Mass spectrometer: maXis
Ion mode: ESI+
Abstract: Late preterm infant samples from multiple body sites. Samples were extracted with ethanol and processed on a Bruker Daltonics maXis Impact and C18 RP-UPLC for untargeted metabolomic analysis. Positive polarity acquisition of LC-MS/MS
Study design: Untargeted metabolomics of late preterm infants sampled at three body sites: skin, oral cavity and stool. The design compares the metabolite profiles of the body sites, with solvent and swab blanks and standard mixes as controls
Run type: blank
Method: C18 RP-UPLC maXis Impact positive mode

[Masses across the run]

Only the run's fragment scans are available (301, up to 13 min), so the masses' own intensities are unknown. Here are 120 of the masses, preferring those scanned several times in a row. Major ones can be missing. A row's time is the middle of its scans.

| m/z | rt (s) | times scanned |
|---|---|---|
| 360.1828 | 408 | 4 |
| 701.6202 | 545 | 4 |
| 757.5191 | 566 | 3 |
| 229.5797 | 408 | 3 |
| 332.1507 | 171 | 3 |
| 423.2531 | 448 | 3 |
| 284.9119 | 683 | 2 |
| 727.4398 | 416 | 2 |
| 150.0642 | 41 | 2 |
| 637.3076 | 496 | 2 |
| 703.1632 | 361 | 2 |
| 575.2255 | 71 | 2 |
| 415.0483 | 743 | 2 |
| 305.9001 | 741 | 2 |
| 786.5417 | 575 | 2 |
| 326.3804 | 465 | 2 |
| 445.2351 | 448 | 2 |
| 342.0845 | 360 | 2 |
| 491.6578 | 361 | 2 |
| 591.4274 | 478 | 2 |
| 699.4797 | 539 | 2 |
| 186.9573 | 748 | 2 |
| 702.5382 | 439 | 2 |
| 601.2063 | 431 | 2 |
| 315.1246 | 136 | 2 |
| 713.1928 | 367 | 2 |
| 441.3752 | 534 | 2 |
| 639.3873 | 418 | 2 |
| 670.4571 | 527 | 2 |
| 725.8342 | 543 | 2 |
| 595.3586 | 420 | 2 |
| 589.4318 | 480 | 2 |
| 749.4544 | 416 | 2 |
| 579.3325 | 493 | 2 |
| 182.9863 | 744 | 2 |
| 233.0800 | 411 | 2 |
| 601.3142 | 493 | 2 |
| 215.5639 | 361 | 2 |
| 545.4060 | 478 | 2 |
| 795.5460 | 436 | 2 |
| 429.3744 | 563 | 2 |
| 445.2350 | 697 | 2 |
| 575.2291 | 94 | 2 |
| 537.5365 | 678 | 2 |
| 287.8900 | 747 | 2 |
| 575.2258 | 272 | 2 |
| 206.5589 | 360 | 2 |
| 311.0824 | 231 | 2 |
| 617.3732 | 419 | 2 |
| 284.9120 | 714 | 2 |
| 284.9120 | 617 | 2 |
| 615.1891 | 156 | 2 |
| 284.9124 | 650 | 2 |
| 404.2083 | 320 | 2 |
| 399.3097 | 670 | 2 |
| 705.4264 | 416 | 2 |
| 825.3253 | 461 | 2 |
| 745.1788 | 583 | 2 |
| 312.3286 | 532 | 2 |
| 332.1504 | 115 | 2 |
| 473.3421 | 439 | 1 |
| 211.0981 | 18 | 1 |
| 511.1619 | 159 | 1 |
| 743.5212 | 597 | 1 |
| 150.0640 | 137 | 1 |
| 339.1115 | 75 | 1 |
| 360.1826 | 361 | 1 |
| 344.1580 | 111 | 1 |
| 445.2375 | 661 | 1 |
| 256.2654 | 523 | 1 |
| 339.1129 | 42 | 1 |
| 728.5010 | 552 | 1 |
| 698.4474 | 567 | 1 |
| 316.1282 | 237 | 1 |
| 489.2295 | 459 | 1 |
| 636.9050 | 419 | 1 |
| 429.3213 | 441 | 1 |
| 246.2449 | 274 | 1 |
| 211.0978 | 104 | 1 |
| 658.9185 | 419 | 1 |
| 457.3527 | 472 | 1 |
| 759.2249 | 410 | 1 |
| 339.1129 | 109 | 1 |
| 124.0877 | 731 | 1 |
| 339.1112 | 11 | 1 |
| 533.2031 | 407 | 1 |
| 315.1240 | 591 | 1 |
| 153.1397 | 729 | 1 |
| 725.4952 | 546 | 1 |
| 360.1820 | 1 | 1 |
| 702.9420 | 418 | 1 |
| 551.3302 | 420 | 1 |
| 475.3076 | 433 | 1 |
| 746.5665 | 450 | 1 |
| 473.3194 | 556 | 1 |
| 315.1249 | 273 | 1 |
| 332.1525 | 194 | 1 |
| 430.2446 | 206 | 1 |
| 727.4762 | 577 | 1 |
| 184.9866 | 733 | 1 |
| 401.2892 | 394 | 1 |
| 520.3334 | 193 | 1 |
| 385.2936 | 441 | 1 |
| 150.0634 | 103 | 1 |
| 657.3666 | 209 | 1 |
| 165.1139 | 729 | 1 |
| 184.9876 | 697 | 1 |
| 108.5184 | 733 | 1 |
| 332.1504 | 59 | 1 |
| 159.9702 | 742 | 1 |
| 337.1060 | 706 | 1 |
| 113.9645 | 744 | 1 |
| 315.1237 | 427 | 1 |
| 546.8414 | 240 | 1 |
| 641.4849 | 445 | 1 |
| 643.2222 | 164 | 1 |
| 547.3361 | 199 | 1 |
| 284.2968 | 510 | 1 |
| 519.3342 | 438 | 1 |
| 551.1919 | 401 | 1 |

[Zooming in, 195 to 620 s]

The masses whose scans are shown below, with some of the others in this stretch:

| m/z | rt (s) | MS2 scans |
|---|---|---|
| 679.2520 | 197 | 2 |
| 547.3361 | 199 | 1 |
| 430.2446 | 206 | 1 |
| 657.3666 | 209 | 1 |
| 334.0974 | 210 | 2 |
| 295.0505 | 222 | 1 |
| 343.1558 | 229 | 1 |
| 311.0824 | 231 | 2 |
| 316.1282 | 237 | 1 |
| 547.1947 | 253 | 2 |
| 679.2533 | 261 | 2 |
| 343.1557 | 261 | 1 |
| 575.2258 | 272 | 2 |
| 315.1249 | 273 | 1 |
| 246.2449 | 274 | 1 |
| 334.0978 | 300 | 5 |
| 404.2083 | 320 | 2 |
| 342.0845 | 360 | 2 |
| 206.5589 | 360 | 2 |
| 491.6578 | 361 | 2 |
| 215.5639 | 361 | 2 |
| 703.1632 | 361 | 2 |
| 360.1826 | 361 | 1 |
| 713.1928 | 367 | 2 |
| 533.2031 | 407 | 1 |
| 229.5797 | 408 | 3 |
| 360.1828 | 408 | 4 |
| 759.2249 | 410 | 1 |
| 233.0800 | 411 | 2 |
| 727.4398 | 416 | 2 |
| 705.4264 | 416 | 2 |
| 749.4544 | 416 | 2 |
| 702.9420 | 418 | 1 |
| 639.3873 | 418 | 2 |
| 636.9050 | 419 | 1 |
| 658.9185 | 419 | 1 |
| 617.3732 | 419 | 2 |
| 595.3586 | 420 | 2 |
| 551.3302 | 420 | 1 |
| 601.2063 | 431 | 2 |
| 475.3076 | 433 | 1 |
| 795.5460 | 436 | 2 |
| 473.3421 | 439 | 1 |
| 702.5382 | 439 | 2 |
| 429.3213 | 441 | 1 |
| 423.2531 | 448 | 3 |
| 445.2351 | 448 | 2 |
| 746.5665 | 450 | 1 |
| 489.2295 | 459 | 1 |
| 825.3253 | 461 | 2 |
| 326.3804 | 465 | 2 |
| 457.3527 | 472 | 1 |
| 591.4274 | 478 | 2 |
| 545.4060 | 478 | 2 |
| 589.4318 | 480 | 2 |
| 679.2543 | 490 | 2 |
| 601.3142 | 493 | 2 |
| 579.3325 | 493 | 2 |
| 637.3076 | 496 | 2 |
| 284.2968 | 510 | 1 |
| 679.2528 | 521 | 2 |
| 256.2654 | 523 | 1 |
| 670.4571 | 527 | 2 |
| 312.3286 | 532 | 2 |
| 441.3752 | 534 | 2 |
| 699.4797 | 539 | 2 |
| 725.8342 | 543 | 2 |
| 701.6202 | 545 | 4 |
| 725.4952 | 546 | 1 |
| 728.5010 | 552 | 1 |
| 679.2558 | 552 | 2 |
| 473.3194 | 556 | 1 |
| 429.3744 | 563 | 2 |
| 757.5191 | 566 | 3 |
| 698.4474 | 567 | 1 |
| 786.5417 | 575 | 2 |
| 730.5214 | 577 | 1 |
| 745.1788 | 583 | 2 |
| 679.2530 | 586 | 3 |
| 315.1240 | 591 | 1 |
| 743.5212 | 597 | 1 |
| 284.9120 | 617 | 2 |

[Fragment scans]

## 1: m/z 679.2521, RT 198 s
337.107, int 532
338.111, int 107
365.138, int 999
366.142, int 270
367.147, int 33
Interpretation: Best ion formula, uncertain: C38H40NaO10+. Another ion of the same compound would help confirm this. (p = 0.82)

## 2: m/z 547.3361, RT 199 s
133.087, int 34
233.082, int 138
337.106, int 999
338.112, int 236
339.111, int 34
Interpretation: Best ion formula, uncertain: C24H51O13+. This scan alone may not settle the call. Much of the strong signal is not assigned to this ion.

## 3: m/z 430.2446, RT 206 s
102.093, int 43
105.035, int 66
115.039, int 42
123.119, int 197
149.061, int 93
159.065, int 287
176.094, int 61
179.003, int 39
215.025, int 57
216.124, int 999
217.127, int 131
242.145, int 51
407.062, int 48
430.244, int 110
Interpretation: Likely COC(=O)CCC(=O)OCCN1C(C)(C)CC(OC(=O)CCC(=O)OC)CC1(C)C (C21H35NO8, [M+H]+). (p = 0.76).
Possible structures for C21H35NO8 [M+H]+ (probability):
- COC(=O)CCC(=O)OCCN1C(C)(C)CC(OC(=O)CCC(=O)OC)CC1(C)C 0.76
- other 0.24
Fragment ions:
- 430.244 C21H36NO8+ precursor
- 216.124 C10H18NO4+
- 176.094 C7H14NO4+
- 159.065 C7H11O4+
- 149.061 C9H9O2+
- 115.039 C5H7O3+
- 105.035 C7H5O+
- 102.093 C5H12NO+

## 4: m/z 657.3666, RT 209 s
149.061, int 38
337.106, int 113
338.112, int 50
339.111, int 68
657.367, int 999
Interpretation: [M+Na]+ of C28H58O15; best candidate, uncertain: HO-PEG14-OH, OCCOCCOCCOCCOCCOCCOCCOCCOCCOCCOCCOCCOCCOCCO. Another ion of the same compound would help confirm this. (p = 0.65).
Fragment ions:
- 657.367 C28H58NaO15+ precursor
- 149.061 C9H9O2+

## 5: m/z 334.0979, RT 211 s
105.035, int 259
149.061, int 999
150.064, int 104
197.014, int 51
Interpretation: No annotation.

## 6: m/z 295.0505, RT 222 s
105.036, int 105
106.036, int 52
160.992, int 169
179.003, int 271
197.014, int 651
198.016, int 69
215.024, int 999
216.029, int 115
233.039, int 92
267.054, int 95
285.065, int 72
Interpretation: Likely metal adduct ion. (p = 0.59)

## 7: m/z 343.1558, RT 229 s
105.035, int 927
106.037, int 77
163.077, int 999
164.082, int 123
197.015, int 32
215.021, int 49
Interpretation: [M+H]+ of C20H22O5; best candidate, uncertain: Di(propylene glycol) dibenzoate, CC(COCC(C)OC(=O)c1ccccc1)OC(=O)c1ccccc1. (p = 0.61).
Possible structures for C20H22O5 [M+H]+ (probability):
- Di(propylene glycol) dibenzoate, CC(COCC(C)OC(=O)c1ccccc1)OC(=O)c1ccccc1 0.61
- 2-(2-benzoyloxypropoxy)propyl benzoate, CC(COC(=O)c1ccccc1)OCC(C)OC(=O)c1ccccc1 0.11
- 3-(3-benzoyloxypropoxy)propyl benzoate, O=C(OCCCOCCCOC(=O)c1ccccc1)c1ccccc1 0.10
- 2-(1-benzoyloxypropan-2-yloxy)propyl benzoate, CC(COC(=O)c1ccccc1)OC(C)COC(=O)c1ccccc1 0.09
- other 0.09
Fragment ions:
- 163.077 C10H11O2+
- 105.035 C7H5O+

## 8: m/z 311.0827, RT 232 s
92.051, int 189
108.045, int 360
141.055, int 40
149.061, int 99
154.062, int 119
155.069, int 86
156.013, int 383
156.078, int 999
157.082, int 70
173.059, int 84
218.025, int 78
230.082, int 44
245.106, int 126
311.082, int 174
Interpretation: Likely Sulfadimethoxine, COc1cc(NS(=O)(=O)c2ccc(N)cc2)nc(OC)n1 (C12H14N4O4S, [M+H]+). (p = 0.79).
Possible structures for C12H14N4O4S [M+H]+ (probability):
- Sulfadimethoxine, COc1cc(NS(=O)(=O)c2ccc(N)cc2)nc(OC)n1 0.79
- sulphamoprine, COc1cc(OC)nc(NS(=O)(=O)c2ccc(N)cc2)n1 0.09
- Sulfadoxine, COc1ncnc(NS(=O)(=O)c2ccc(N)cc2)c1OC 0.05
- other 0.07
Fragment ions:
- 311.082 C12H15N4O4S+ precursor
- 245.106 C12H13N4O2+
- 156.078 C6H10N3O2+
- 156.013 C6H6NO2S+
- 154.062 C6H8N3O2+
- 149.061 C9H9O2+
- 141.055 C7H9O3+
- 108.045 C6H6NO+
- 92.051 C6H6N+

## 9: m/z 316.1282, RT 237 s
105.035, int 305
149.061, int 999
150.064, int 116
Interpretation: Likely Diethylene glycol dibenzoate, O=C(OCCOCCOC(=O)c1ccccc1)c1ccccc1 (C18H18O5, [M+H]+). What was isolated is the M+1 isotope of that ion. (p = 0.71)

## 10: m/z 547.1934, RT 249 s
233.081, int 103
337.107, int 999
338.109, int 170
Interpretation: Tentative formulas, best first: C26H31N2O11+ 0.11.

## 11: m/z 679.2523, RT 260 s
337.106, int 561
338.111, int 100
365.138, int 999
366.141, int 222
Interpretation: Tentative formulas, best first: C40H39O10+ 0.23.

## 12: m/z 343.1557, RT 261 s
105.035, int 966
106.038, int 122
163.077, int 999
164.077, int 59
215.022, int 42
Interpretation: [M+H]+ of C20H22O5; best candidate, uncertain: Di(propylene glycol) dibenzoate, CC(COCC(C)OC(=O)c1ccccc1)OC(=O)c1ccccc1. (p = 0.61). Likely class: Benzene and substituted derivatives.
Possible structures for C20H22O5 [M+H]+ (probability):
- Di(propylene glycol) dibenzoate, CC(COCC(C)OC(=O)c1ccccc1)OC(=O)c1ccccc1 0.61
- 2-(2-benzoyloxypropoxy)propyl benzoate, CC(COC(=O)c1ccccc1)OCC(C)OC(=O)c1ccccc1 0.11
- 3-(3-benzoyloxypropoxy)propyl benzoate, O=C(OCCCOCCCOC(=O)c1ccccc1)c1ccccc1 0.10
- 2-(1-benzoyloxypropan-2-yloxy)propyl benzoate, CC(COC(=O)c1ccccc1)OC(C)COC(=O)c1ccccc1 0.09
- other 0.09
Fragment ions:
- 163.077 C10H11O2+
- 105.035 C7H5O+

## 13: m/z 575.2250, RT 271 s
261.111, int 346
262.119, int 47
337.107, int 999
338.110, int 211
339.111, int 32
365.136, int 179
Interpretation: Best ion formula, uncertain: C31H36NaO9+. (p = 0.60)

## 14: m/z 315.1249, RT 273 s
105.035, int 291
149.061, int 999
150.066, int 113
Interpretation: Likely Diethylene glycol dibenzoate, O=C(OCCOCCOC(=O)c1ccccc1)c1ccccc1 or a close isomer (C18H18O5, [M+H]+). (p = 0.89).
Possible structures for C18H18O5 [M+H]+ (probability):
- Diethylene glycol dibenzoate, O=C(OCCOCCOC(=O)c1ccccc1)c1ccccc1 0.48
- other 0.52
Fragment ions:
- 149.061 C9H9O2+
- 105.035 C7H5O+

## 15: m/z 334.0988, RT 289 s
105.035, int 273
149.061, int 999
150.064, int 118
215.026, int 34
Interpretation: Unknown.

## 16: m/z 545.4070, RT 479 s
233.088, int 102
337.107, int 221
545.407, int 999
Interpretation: Best ion formula, uncertain: C28H58NaO8+. Another ion of the same compound would help confirm this.

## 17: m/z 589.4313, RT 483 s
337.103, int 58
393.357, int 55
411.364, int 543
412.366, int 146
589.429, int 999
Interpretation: Tentatively CCCCCCCCCCCCCCOCCOCCOCCOCCOCCOCCOCCOCCO or a related isomer (C30H62O9, [M+Na]+). Another ion of the same compound would help confirm this. (p = 0.56)

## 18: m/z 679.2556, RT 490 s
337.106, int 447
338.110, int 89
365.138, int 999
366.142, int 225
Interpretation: Tentative formulas, best first: C33H43O15+ 0.17; C28H43N2O17+ 0.09; C40H39O10+ 0.09.

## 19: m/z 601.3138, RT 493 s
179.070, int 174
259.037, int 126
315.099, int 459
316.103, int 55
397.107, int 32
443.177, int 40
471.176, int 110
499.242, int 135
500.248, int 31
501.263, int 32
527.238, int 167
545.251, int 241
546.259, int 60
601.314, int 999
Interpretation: C28H51NaO10P+; most likely C28H51O10P as [M+Na]+. No structure assigned. (p = 0.84).
Fragment ions:
- 601.314 C28H51NaO10P+ precursor
- 545.251 C24H43NaO10P+
- 527.238 C24H41NaO9P+
- 471.176 C20H33NaO9P+
- 443.177 C19H33NaO8P+

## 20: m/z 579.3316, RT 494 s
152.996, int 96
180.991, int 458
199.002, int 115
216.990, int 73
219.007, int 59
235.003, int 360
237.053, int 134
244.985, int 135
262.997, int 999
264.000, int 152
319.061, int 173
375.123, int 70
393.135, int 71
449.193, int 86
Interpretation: Appears at about the same time as scan 19, and the two masses fit one molecule, C28H51O10P, as [M+Na]+ there and [M+H]+ here. So this ion is probably C28H52O10P+.
Possible structures for C28H51O10P [M+H]+ (probability):
- CCCCOC(=O)CC(C(=O)OCCCC)P(=O)(OCCCC)C(CC(=O)OCCCC)C(=O)OCCCC (in silico) 0.13
- other 0.87
Fragment ions:
- 449.193 C20H34O9P+
- 393.135 C16H26O9P+
- 244.985 C8H6O7P+
- 216.990 C7H6O6P+
- 180.991 C4H6O6P+
- 152.996 C3H6O5P+

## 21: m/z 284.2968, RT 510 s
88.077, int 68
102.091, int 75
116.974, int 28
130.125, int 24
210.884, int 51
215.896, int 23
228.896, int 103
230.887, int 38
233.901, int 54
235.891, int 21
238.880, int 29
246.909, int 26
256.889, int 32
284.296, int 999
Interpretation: Likely inorganic or metal-containing ion. (p = 0.80)

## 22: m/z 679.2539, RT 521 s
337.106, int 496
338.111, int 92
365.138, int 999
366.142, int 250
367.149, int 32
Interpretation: Tentative formulas, best first: C40H39O10+ 0.17.

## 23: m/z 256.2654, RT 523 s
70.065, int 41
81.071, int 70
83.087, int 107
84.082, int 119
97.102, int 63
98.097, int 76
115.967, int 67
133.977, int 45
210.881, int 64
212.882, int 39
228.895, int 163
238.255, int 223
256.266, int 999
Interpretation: C16H34NO+; most likely C16H33NO as [M+H]+. No structure assigned. (p = 0.70).
Fragment ions:
- 256.266 C16H34NO+ precursor
- 238.255 C16H32N+
- 98.097 C6H12N+
- 97.102 C7H13+
- 84.082 C5H10N+
- 83.087 C6H11+
- 81.071 C6H9+
- 70.065 C4H8N+

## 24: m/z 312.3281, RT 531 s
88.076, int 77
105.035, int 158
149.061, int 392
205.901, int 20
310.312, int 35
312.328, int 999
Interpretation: The ion is C20H42NO+. This scan alone may not settle the call.

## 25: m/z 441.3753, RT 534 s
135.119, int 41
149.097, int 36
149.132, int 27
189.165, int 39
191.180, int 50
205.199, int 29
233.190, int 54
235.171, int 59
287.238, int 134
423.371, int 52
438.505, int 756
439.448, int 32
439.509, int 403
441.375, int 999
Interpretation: The ion is C30H49O2+. Much of the strong signal is not assigned to this ion.

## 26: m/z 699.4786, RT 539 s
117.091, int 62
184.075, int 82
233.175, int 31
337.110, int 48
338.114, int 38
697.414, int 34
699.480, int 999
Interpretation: A weak lead: PC 30:4, C38H68NO8P, [M+H]+. What was isolated is the M+1 isotope of that ion. (p = 0.57)

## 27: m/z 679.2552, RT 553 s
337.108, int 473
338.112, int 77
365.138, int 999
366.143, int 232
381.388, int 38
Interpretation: Tentative formulas, best first: C40H39O10+ 0.37; C31H44NaO15+ 0.09.

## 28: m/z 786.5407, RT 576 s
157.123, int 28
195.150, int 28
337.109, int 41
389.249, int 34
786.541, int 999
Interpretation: Best ion formula, uncertain: C44H78NNaO7P+. Another ion of the same compound would help confirm this. (p = 0.81).
Fragment ions:
- 786.541 C44H78NNaO7P+ precursor
- 157.123 C9H17O2+

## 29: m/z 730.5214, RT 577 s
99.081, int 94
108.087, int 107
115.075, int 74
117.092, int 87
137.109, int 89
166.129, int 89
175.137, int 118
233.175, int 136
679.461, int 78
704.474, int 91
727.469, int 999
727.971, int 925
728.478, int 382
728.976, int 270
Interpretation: Best ion formula, uncertain: C36H76NO13+. Much of the strong signal is not assigned to this ion.

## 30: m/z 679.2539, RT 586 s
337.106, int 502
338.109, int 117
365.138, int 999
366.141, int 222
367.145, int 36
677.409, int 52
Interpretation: Tentative formulas, best first: C40H39O10+ 0.13.

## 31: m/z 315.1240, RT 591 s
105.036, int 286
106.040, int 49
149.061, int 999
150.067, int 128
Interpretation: Likely Diethylene glycol dibenzoate, O=C(OCCOCCOC(=O)c1ccccc1)c1ccccc1 or a close isomer (C18H18O5, [M+H]+). (p = 0.89).
Possible structures for C18H18O5 [M+H]+ (probability):
- Diethylene glycol dibenzoate, O=C(OCCOCCOC(=O)c1ccccc1)c1ccccc1 0.42
- other 0.58
Fragment ions:
- 149.061 C9H9O2+

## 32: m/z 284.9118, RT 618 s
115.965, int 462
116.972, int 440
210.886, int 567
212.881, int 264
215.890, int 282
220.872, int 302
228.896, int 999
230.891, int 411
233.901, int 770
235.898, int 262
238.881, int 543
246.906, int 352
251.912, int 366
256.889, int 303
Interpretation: Likely inorganic or metal-containing ion. (p = 0.80)

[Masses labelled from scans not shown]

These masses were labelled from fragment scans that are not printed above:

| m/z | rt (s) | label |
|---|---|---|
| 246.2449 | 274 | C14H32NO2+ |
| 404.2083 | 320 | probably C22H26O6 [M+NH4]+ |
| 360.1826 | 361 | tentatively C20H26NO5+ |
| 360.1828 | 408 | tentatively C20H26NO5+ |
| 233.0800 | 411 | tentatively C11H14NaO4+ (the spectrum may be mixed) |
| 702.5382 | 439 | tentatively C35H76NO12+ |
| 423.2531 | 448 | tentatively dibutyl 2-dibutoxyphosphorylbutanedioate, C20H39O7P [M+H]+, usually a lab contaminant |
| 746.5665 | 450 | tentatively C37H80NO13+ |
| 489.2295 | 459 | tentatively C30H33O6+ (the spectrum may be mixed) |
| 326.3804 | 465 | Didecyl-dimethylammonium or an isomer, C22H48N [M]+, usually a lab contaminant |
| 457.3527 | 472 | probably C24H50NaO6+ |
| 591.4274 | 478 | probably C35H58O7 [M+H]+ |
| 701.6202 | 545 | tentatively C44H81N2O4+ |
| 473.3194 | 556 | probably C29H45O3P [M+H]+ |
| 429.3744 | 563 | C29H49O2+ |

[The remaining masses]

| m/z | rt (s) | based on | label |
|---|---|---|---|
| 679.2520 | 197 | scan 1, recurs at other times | tentatively C38H40NaO10+ (perhaps background, or a peak's tail) |
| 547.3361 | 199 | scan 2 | tentatively C24H51O13+ (the spectrum may be mixed) |
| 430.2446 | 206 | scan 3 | likely COC(=O)CCC(=O)OCCN1C(C)(C)CC(OC(=O)CCC(=O)OC)CC1(C)C, C21H35NO8 [M+H]+, usually a lab contaminant |
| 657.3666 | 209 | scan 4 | tentatively HO-PEG14-OH, C28H58O15 [M+Na]+, usually a lab contaminant |
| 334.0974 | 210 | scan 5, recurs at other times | unknown (perhaps background, or a peak's tail) |
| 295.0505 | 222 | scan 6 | probably a metal adduct ion |
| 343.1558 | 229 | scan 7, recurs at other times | tentatively Di(propylene glycol) dibenzoate, C20H22O5 [M+H]+, usually a lab contaminant (perhaps background, or a peak's tail) |
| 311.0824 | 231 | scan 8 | likely Sulfadimethoxine, C12H14N4O4S [M+H]+, often an added standard |
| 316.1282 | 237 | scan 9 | perhaps an isotope peak of C18H19O5+ |
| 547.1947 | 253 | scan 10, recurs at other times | unknown (perhaps background, or a peak's tail) |
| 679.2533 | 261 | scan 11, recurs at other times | unknown (perhaps background, or a peak's tail) |
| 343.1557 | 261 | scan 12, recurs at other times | tentatively Di(propylene glycol) dibenzoate, C20H22O5 [M+H]+, usually a lab contaminant (perhaps background, or a peak's tail) |
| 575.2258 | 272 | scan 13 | tentatively C31H36NaO9+ |
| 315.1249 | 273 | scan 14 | likely Diethylene glycol dibenzoate or an isomer, C18H18O5 [M+H]+, usually a lab contaminant |
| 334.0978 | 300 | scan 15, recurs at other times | unknown (perhaps background, or a peak's tail) |
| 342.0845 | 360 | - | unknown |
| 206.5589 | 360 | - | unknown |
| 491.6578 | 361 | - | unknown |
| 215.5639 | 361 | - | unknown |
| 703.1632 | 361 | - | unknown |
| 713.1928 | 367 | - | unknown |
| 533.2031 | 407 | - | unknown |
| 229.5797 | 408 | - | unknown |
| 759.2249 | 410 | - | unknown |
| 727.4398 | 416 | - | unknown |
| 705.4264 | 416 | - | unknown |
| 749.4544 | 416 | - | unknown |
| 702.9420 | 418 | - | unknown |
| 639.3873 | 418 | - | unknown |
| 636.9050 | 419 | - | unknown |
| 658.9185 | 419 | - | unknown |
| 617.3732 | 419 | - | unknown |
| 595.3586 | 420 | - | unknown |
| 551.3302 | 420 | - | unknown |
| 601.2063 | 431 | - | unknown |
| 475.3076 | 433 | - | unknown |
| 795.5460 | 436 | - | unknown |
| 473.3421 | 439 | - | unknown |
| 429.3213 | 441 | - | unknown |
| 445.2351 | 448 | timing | probably [M+Na]+ of the molecule that gives 423.2531 (tentatively dibutyl 2-dibutoxyphosphorylbutanedioate), usually a lab contaminant |
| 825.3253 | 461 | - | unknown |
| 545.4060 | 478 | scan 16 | tentatively C28H58NaO8+ |
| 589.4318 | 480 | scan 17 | tentatively CCCCCCCCCCCCCCOCCOCCOCCOCCOCCOCCOCCOCCO or an isomer, C30H62O9 [M+Na]+, usually a lab contaminant |
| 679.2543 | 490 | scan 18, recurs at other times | unknown (perhaps background, or a peak's tail) |
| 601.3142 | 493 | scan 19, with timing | probably [M+Na]+ of the molecule that gives 579.3325 (C28H51O10P) |
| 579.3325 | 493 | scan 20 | probably C28H51O10P [M+H]+ |
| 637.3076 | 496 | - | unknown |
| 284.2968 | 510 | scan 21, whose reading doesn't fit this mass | unknown |
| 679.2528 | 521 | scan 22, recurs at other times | unknown (perhaps background, or a peak's tail) |
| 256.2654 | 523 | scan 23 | probably C16H33NO [M+H]+ |
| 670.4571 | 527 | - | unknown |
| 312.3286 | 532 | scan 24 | probably C20H42NO+ |
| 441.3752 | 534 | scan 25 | probably C30H49O2+ (the spectrum may be mixed) |
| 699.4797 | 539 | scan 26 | perhaps an isotope peak of C38H69NO8P+ |
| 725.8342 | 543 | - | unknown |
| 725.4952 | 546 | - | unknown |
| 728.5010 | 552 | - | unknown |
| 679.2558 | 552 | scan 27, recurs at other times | unknown (perhaps background, or a peak's tail) |
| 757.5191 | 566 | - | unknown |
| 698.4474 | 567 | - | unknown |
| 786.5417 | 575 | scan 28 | tentatively C44H78NNaO7P+ |
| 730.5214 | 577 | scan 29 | tentatively C36H76NO13+ (the spectrum may be mixed) |
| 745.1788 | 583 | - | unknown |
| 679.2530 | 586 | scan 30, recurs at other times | unknown (perhaps background, or a peak's tail) |
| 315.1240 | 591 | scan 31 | likely Diethylene glycol dibenzoate or an isomer, C18H18O5 [M+H]+, usually a lab contaminant |
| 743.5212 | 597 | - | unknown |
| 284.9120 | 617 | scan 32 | probably an inorganic or metal-containing ion |

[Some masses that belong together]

- At 448 s, 2 masses probably come from one molecule, tentatively dibutyl 2-dibutoxyphosphorylbutanedioate (C20H39O7P), usually a lab contaminant: 423.2531 [M+H]+ and 445.2351 [M+Na]+.
- At 493 s, 2 masses probably come from one molecule, C28H51O10P: 579.3325 [M+H]+ and 601.3142 [M+Na]+.